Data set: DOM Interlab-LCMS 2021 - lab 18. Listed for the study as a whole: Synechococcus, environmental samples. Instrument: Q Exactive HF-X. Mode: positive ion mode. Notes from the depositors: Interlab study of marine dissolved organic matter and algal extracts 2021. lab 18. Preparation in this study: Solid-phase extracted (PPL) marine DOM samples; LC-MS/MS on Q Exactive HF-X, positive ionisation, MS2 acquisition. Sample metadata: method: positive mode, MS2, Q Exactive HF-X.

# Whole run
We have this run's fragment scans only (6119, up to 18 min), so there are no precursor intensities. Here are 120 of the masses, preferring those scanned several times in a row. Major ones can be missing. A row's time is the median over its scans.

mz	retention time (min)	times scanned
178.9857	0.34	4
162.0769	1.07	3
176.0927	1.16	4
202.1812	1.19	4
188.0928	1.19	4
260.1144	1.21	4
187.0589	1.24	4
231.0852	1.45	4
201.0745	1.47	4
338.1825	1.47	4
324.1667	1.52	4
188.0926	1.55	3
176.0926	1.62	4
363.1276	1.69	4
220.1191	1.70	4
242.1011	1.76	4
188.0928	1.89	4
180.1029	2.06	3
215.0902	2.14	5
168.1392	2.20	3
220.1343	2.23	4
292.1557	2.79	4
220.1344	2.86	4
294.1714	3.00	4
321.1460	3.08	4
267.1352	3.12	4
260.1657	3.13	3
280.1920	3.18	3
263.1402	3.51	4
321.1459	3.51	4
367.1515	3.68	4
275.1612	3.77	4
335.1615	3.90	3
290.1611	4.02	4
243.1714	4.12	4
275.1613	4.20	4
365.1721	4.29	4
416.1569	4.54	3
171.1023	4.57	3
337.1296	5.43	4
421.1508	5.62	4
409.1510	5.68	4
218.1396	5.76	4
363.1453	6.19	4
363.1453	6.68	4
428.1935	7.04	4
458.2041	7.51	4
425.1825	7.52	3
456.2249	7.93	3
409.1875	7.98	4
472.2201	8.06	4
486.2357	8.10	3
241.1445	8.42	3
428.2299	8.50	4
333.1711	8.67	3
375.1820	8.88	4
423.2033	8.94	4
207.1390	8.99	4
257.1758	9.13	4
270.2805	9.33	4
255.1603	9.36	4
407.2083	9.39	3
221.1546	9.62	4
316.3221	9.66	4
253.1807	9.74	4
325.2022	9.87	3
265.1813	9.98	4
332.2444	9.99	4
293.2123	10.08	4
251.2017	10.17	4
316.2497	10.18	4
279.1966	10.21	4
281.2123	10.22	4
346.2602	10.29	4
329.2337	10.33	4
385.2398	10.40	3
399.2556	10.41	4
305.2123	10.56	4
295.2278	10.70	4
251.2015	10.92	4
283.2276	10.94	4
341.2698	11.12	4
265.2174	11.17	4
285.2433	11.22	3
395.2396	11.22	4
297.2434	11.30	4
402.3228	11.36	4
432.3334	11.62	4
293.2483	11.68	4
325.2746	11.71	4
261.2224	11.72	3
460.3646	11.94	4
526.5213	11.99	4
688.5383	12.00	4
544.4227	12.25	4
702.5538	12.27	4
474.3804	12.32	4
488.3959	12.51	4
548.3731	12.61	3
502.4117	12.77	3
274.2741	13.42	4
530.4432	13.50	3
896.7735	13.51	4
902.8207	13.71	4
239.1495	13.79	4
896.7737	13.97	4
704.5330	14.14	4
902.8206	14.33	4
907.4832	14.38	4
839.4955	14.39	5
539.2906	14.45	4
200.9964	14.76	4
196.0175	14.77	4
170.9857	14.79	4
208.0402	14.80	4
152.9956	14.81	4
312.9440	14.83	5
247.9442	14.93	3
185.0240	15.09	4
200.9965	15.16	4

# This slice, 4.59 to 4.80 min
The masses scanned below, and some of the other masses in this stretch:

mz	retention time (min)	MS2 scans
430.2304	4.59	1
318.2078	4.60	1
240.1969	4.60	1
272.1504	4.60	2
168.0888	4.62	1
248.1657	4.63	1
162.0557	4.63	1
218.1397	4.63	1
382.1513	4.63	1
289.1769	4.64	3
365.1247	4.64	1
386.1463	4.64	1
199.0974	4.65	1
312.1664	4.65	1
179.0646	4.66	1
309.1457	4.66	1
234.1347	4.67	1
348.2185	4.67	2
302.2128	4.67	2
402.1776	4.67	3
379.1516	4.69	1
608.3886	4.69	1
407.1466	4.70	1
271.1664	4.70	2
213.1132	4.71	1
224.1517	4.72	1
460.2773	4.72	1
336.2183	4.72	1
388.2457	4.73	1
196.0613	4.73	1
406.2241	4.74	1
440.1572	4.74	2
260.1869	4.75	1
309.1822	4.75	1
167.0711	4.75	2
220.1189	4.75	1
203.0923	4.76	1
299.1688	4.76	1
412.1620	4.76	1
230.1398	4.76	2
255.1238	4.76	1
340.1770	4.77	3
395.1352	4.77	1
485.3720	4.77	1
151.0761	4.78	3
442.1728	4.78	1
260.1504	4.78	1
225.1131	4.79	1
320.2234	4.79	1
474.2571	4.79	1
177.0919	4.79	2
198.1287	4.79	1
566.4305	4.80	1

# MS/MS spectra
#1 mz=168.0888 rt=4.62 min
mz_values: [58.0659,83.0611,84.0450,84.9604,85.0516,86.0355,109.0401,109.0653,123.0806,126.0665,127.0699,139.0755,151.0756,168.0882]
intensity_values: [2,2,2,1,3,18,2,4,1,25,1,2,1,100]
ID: C6H10N5O+; most likely C6H9N5O as [M+H]+. No structure assigned. Likely class: Triazines.
Assigned peaks: 58.0659 C3H8N+ loss of C3H2N4O; 83.0611 C4H7N2+ loss of C2H3N3O; 84.0450 C4H6NO+ loss of C2H4N4; 109.0401 C5H5N2O+ loss of CH5N3; 126.0665 C5H8N3O+ loss of CH2N2; 168.0882 precursor
Structure candidates for C6H9N5O [M+H]+, most likely first: n-cyclopropylammeline, Nc1nc(O)nc(NC2CC2)n1 (0.26); none of these (0.74)

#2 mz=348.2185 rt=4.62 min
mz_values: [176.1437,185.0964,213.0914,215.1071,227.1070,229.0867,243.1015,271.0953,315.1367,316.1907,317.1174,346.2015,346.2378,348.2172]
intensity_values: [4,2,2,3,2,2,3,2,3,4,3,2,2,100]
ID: Ion formula C20H30NO4+; adduct and structure open.

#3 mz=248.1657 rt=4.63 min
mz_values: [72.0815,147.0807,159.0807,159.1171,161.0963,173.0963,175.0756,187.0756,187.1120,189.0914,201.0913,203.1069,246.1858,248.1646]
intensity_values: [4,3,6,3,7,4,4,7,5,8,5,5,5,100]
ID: Ion formula C15H22NO2+; adduct and structure open.
Assigned peaks: 147.0807 C10H11O+ loss of C5H11NO; 159.0807 C11H11O+ loss of C4H11NO; 159.1171 C12H15+ loss of C3H7NO2; 161.0963 C11H13O+ loss of C4H9NO; 173.0963 C12H13O+ loss of C3H9NO; 175.0756 C11H11O2+ loss of C4H11N; 187.1120 C13H15O+ loss of C2H7NO; 189.0914 C12H13O2+ loss of C3H9N; 203.1069 C13H15O2+ loss of C2H7N; 248.1646 precursor

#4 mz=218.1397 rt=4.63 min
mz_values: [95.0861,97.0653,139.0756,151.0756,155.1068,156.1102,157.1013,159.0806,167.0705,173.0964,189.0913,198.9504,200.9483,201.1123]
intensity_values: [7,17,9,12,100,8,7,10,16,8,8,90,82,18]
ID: C10H20NO4+; most likely C10H16O4 as [M+NH4]+. No structure assigned. Much of the strong signal is not assigned to this ion.

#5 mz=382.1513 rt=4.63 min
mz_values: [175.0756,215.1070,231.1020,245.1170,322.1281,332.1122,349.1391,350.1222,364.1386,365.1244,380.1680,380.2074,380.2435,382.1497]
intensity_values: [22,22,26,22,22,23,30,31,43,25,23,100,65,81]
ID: Losses from the precursor: NH3 to 365.1244, C2H4O2 to 322.1281.

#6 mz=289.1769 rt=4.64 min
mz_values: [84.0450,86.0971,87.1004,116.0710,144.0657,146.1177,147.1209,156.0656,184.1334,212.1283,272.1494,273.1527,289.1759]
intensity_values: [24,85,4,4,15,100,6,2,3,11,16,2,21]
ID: C13H25N2O5+; most likely C13H24N2O5 as [M+H]+. No structure assigned. Likely class: Carboxylic acids and derivatives.
Assigned peaks: 84.0450 C4H6NO+; 86.0971 C5H12N+; 144.0657 C6H10NO3+ loss of C7H15NO2; 146.1177 C7H16NO2+ loss of C6H9NO3; 212.1283 C11H18NO3+ loss of C2H7NO2; 272.1494 C13H22NO5+ loss of NH3; 289.1759 precursor
Structure candidates for C13H24N2O5 [M+H]+, most likely first: COC(=O)C(N)CCC(=O)NC(CC(C)C)C(=O)OC (in silico) (0.13); none of these (0.87)

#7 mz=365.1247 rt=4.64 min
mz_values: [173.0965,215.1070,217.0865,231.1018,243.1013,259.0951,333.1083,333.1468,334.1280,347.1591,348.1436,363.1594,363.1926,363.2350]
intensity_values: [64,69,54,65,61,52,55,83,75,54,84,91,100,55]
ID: Ion formula C18H21O8+; adduct and structure open. This scan alone may not settle the call.

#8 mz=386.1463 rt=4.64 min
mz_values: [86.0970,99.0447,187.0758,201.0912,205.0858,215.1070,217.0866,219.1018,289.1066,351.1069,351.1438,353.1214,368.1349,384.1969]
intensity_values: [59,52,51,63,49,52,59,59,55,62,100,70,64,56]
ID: Ion formula probably C17H24NO9+.
Assigned peaks: 99.0447 C5H7O2+; 187.0758 C12H11O2+ loss of C5H13NO7; 201.0912 C13H13O2+ loss of C4H11NO7; 205.0858 C12H13O3+ loss of C5H11NO6; 215.1070 C14H15O2+ loss of C3H9NO7; 217.0866 C13H13O3+ loss of C4H11NO6; 219.1018 C13H15O3+ loss of C4H9NO6; 289.1066 C16H17O5+; 351.1069 C17H19O8+ loss of H2O + NH3; 368.1349 C17H22NO8+ loss of H2O

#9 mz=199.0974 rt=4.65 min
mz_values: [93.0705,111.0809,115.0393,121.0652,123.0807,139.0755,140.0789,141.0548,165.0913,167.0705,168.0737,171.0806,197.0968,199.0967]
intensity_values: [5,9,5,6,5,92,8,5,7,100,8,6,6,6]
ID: Ion formula C10H15O4+; adduct and structure open.
Assigned peaks: 93.0705 C7H9+ loss of C3H6O4; 111.0809 C7H11O+ loss of C3H4O3; 115.0393 C5H7O3+ loss of C5H8O; 121.0652 C8H9O+ loss of C2H6O3; 123.0807 C8H11O+ loss of C2H4O3; 139.0755 C8H11O2+ loss of C2H4O2; 141.0548 C7H9O3+ loss of C3H6O; 167.0705 C9H11O3+ loss of CH4O; 199.0967 precursor

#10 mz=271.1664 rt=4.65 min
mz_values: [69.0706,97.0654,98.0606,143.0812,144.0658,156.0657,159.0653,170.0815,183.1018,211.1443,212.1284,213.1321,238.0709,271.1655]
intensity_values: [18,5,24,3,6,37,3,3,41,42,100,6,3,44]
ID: Ion formula C13H23N2O4+; adduct and structure open. This ion alone may not settle the call.
Assigned peaks: 69.0706 C5H9+; 97.0654 C6H9O+ loss of C7H14N2O3; 98.0606 C5H8NO+ loss of C8H15NO3; 144.0658 C6H10NO3+ loss of C7H13NO; 156.0657 C7H10NO3+ loss of C6H13NO; 183.1018 C10H15O3+ loss of C3H8N2O; 211.1443 C11H19N2O2+ loss of C2H4O2; 212.1284 C11H18NO3+ loss of C2H5NO; 271.1655 precursor

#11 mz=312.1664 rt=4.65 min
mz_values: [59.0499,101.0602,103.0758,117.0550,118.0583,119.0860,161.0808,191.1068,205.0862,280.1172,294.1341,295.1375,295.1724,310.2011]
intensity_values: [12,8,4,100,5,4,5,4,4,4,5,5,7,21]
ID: C12H26NO8+; most likely C12H22O8 as [M+NH4]+. No structure assigned. Likely class: Carboxylic acids and derivatives.
Assigned peaks: 59.0499 C3H7O+; 101.0602 C5H9O2+; 117.0550 C5H9O3+ loss of C7H17NO5; 161.0808 C7H13O4+ loss of C5H13NO4

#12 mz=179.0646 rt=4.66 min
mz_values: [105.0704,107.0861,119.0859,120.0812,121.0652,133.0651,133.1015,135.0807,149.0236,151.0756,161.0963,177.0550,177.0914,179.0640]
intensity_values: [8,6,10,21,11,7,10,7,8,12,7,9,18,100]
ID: Fragments with one fitting formula: 120.0812 C8H10N+, 119.0859 C9H11+, 105.0704 C8H9+. Often a marker: 120.0812 (phenylalanine immonium); isomers are possible.

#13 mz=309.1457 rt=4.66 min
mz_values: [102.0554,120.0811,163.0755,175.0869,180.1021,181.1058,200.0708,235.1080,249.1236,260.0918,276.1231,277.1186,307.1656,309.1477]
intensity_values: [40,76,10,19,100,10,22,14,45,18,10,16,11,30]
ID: C15H21N2O5+; most likely C15H20N2O5 as [M+H]+. No structure assigned. Likely class: Carboxylic acids and derivatives.
Assigned peaks: 102.0554 C4H8NO2+; 120.0811 C8H10N+ loss of C7H11NO5; 163.0755 C10H11O2+ loss of C5H10N2O3; 175.0869 C10H11N2O+ loss of C5H10O4; 180.1021 C10H14NO2+ loss of C5H7NO3; 200.0708 C12H10NO2+; 235.1080 C12H15N2O3+ loss of C3H6O2; 249.1236 C13H17N2O3+ loss of C2H4O2; 260.0918 C14H14NO4+; 277.1186 C14H17N2O4+ loss of CH4O; 309.1477 precursor
Structure candidates for C15H20N2O5 [M+H]+, most likely first: COC(=O)CC(N)C(=O)NC(Cc1ccccc1)C(=O)OC (0.49); none of these (0.51)

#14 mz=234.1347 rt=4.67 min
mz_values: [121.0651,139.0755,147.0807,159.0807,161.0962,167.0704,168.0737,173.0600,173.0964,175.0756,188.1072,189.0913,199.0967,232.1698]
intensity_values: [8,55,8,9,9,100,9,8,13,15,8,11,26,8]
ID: Ion formula probably C10H20NO5+.
Assigned peaks: 121.0651 C8H9O+; 139.0755 C8H11O2+; 167.0704 C9H11O3+; 199.0967 C10H15O4+ loss of H2O + NH3

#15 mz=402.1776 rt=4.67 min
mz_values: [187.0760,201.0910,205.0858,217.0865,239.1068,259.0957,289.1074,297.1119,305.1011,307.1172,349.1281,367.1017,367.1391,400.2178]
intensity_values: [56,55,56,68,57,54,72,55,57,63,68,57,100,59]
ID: Ion formula probably C18H28NO9+.
Assigned peaks: 187.0760 C12H11O2+; 201.0910 C13H13O2+; 205.0858 C12H13O3+ loss of C6H15NO6; 217.0865 C13H13O3+; 239.1068 C16H15O2+; 259.0957 C15H15O4+; 289.1074 C16H17O5+; 305.1011 C16H17O6+; 307.1172 C16H19O6+; 349.1281 C18H21O7+ loss of 2 H2O + NH3; 367.1391 C18H23O8+ loss of H2O + NH3

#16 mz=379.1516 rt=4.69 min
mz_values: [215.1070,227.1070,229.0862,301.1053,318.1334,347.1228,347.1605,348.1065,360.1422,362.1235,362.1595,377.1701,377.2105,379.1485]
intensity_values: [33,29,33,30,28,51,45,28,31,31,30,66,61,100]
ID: Reads as calcium adduct ion (CaC15H28N2O5Na+).

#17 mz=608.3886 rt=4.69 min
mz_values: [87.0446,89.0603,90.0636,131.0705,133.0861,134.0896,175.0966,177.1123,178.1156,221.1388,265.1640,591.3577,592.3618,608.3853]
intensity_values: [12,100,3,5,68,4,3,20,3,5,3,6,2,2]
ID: Putatively HO-PEG13-OH (C26H54O14, [M+NH4]+): C(COCCOCCO)OCCOCCOCCOCCOCCOCCOCCOCCOCCOCCO.
Assigned peaks: 87.0446 C4H7O2+; 89.0603 C4H9O2+; 133.0861 C6H13O3+; 177.1123 C8H17O4+; 221.1388 C10H21O5+; 265.1640 C12H25O6+; 608.3853 precursor

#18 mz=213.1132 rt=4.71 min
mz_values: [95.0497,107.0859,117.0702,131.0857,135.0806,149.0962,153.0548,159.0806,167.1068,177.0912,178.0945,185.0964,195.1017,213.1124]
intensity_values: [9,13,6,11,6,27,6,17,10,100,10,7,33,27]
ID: Ion formula C11H17O4+; adduct and structure open.
Assigned peaks: 95.0497 C6H7O+ loss of C5H10O3; 107.0859 C8H11+ loss of C3H6O4; 117.0702 C9H9+; 131.0857 C10H11+; 135.0806 C9H11O+ loss of C2H6O3; 149.0962 C10H13O+ loss of CH2O2 + H2O; 153.0548 C8H9O3+ loss of C3H8O; 159.0806 C11H11O+ loss of 3 H2O; 167.1068 C10H15O2+ loss of CH2O2; 177.0912 C11H13O2+ loss of 2 H2O; 195.1017 C11H15O3+ loss of H2O; 213.1124 precursor

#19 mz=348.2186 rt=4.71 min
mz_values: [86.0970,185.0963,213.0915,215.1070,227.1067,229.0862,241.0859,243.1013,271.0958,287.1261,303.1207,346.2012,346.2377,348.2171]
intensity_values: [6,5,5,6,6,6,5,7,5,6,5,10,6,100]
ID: Ion formula C20H30NO4+; adduct and structure open.

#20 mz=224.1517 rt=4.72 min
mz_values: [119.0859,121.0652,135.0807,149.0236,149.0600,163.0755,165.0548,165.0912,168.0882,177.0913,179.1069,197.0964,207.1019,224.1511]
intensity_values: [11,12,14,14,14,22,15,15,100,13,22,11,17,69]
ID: Ion formula probably C10H18N5O+. This scan alone may not settle the call.

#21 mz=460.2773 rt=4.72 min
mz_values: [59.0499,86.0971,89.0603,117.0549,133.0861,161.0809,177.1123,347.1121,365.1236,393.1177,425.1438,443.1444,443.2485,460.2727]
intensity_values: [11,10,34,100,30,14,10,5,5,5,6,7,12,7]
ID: Tentatively COC(=O)COCCOCCOCCOCCOCCOCCOCCOCCO (C19H38O11, [M+NH4]+). Likely class: Carboxylic acids and derivatives.
Assigned peaks: 59.0499 C3H7O+; 89.0603 C4H9O2+; 117.0549 C5H9O3+; 133.0861 C6H13O3+; 161.0809 C7H13O4+; 177.1123 C8H17O4+; 443.2485 C19H39O11+ loss of NH3; 460.2727 precursor
Structure candidates for C19H38O11 [M+NH4]+, most likely first: COC(=O)COCCOCCOCCOCCOCCOCCOCCOCCO (0.70); O=C(O)CCOCCOCCOCCOCCOCCOCCOCCOCCO (0.05); none of these (0.25)

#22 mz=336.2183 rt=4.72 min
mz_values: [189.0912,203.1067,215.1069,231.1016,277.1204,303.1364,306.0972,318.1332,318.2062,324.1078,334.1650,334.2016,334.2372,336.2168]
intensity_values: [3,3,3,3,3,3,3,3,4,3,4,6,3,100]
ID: Ion formula C19H30NO4+; adduct and structure open.

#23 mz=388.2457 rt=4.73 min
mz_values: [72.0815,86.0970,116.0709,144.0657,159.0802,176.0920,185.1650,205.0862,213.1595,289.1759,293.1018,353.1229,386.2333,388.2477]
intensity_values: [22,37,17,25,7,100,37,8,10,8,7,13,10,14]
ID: C18H34N3O6+; most likely C18H33N3O6 as [M+H]+. No structure assigned.
Assigned peaks: 72.0815 C4H10N+; 86.0970 C5H12N+; 116.0709 C5H10NO2+; 144.0657 C6H10NO3+; 159.0802 C11H11O+; 176.0920 C7H14NO4+; 185.1650 C10H21N2O+; 205.0862 C12H13O3+; 213.1595 C11H21N2O2+ loss of C7H13NO4; 289.1759 C13H25N2O5+ loss of C5H9NO; 388.2477 precursor

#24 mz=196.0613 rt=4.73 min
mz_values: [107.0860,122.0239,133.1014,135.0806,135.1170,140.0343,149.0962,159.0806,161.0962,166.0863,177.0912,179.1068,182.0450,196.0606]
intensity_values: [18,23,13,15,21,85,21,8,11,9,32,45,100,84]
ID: C9H10NO4+; most likely C9H9NO4 as [M+H]+. No structure assigned.
Assigned peaks: 122.0239 C6H4NO2+ loss of C3H6O2; 140.0343 C6H6NO3+ loss of C3H4O; 182.0450 C8H8NO4+ loss of CH2; 196.0606 precursor

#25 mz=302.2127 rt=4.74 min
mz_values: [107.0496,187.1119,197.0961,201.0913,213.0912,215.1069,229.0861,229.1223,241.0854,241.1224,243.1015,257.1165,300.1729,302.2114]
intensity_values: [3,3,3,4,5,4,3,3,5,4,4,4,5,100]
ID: Ion formula probably C19H28NO2+. This ion alone may not settle the call.

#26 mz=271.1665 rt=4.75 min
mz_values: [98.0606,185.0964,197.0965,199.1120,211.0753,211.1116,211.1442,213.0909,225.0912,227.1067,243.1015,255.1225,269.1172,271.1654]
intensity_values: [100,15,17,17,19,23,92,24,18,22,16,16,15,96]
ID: Ion formula C13H23N2O4+; adduct and structure open. This ion alone may not settle the call.

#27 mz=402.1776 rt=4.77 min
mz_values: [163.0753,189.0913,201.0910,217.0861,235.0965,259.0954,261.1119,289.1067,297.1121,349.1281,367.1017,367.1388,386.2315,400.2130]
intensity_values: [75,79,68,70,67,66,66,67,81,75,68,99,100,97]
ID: Ion formula probably C18H28NO9+.
Assigned peaks: 163.0753 C10H11O2+; 189.0913 C12H13O2+; 201.0910 C13H13O2+; 217.0861 C13H13O3+; 235.0965 C13H15O4+ loss of C5H13NO5; 261.1119 C15H17O4+; 289.1067 C16H17O5+; 349.1281 C18H21O7+ loss of 2 H2O + NH3; 367.1388 C18H23O8+ loss of H2O + NH3

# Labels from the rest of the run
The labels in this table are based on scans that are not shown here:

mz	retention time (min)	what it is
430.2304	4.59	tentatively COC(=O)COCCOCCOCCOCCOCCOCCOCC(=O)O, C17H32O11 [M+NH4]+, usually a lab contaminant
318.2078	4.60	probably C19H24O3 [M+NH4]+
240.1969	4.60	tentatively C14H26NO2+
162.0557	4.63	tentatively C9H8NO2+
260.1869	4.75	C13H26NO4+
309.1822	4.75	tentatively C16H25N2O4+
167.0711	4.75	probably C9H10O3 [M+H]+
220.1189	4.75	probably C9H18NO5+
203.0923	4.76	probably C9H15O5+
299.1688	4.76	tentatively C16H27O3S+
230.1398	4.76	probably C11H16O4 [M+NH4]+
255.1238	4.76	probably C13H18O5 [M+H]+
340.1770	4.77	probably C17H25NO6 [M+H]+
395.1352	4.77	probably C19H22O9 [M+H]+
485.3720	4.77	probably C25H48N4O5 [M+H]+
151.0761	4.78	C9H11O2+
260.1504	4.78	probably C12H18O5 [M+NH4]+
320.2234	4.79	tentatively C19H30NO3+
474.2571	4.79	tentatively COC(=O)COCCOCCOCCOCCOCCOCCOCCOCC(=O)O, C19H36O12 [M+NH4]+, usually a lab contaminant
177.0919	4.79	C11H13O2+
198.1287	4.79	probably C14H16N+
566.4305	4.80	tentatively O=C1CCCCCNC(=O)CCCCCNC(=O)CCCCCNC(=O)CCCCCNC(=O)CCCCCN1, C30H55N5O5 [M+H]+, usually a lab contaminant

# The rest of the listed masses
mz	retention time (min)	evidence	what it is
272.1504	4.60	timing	probably [M+H-NH3]+ of the molecule that gives 289.1769 (C13H24N2O5)
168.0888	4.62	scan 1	probably C6H9N5O [M+H]+
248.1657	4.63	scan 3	C15H22NO2+
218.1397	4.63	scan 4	probably C10H16O4 [M+NH4]+ (the spectrum may be mixed)
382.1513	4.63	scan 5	unknown
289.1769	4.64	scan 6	probably C13H24N2O5 [M+H]+
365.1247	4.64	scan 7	probably C18H21O8+
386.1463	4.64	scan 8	tentatively C17H24NO9+
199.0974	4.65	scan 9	C10H15O4+
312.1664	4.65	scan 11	probably C12H22O8 [M+NH4]+
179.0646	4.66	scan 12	unknown
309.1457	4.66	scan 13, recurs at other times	probably C15H20N2O5 [M+H]+ (perhaps background, or a peak's tail)
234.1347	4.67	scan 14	tentatively C10H20NO5+
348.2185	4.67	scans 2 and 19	probably C20H30NO4+
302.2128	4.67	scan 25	tentatively C19H28NO2+
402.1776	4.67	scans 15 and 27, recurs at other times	tentatively C18H28NO9+ (perhaps background, or a peak's tail)
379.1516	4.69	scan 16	probably a calcium adduct ion
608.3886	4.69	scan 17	putatively HO-PEG13-OH, C26H54O14 [M+NH4]+, usually a lab contaminant
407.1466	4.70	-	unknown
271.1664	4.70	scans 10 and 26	probably C13H23N2O4+
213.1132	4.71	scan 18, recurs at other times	C11H17O4+ (perhaps background, or a peak's tail)
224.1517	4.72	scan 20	tentatively C10H18N5O+
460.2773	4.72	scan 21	tentatively COC(=O)COCCOCCOCCOCCOCCOCCOCCOCCO, C19H38O11 [M+NH4]+, usually a lab contaminant
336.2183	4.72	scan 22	probably C19H30NO4+
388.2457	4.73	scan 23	probably C18H33N3O6 [M+H]+
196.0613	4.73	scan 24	probably C9H9NO4 [M+H]+
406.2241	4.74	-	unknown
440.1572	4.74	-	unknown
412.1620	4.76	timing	probably [M+NH4]+ of the molecule that gives 395.1352 (C19H22O9)
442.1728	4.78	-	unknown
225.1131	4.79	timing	probably [M+H-H2O]+ of the molecule that gives 260.1504 (C12H18O5)

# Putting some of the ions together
- At 4.64 min, 2 masses probably come from one molecule, C13H24N2O5: 289.1769 [M+H]+ and 272.1504 [M+H-NH3]+.
- At 4.77 min, 2 masses probably come from one molecule, C19H22O9: 395.1352 [M+H]+ and 412.1620 [M+NH4]+.
- At 4.78 min, 2 masses probably come from one molecule, C12H18O5: 260.1504 [M+NH4]+ and 225.1131 [M+H-H2O]+.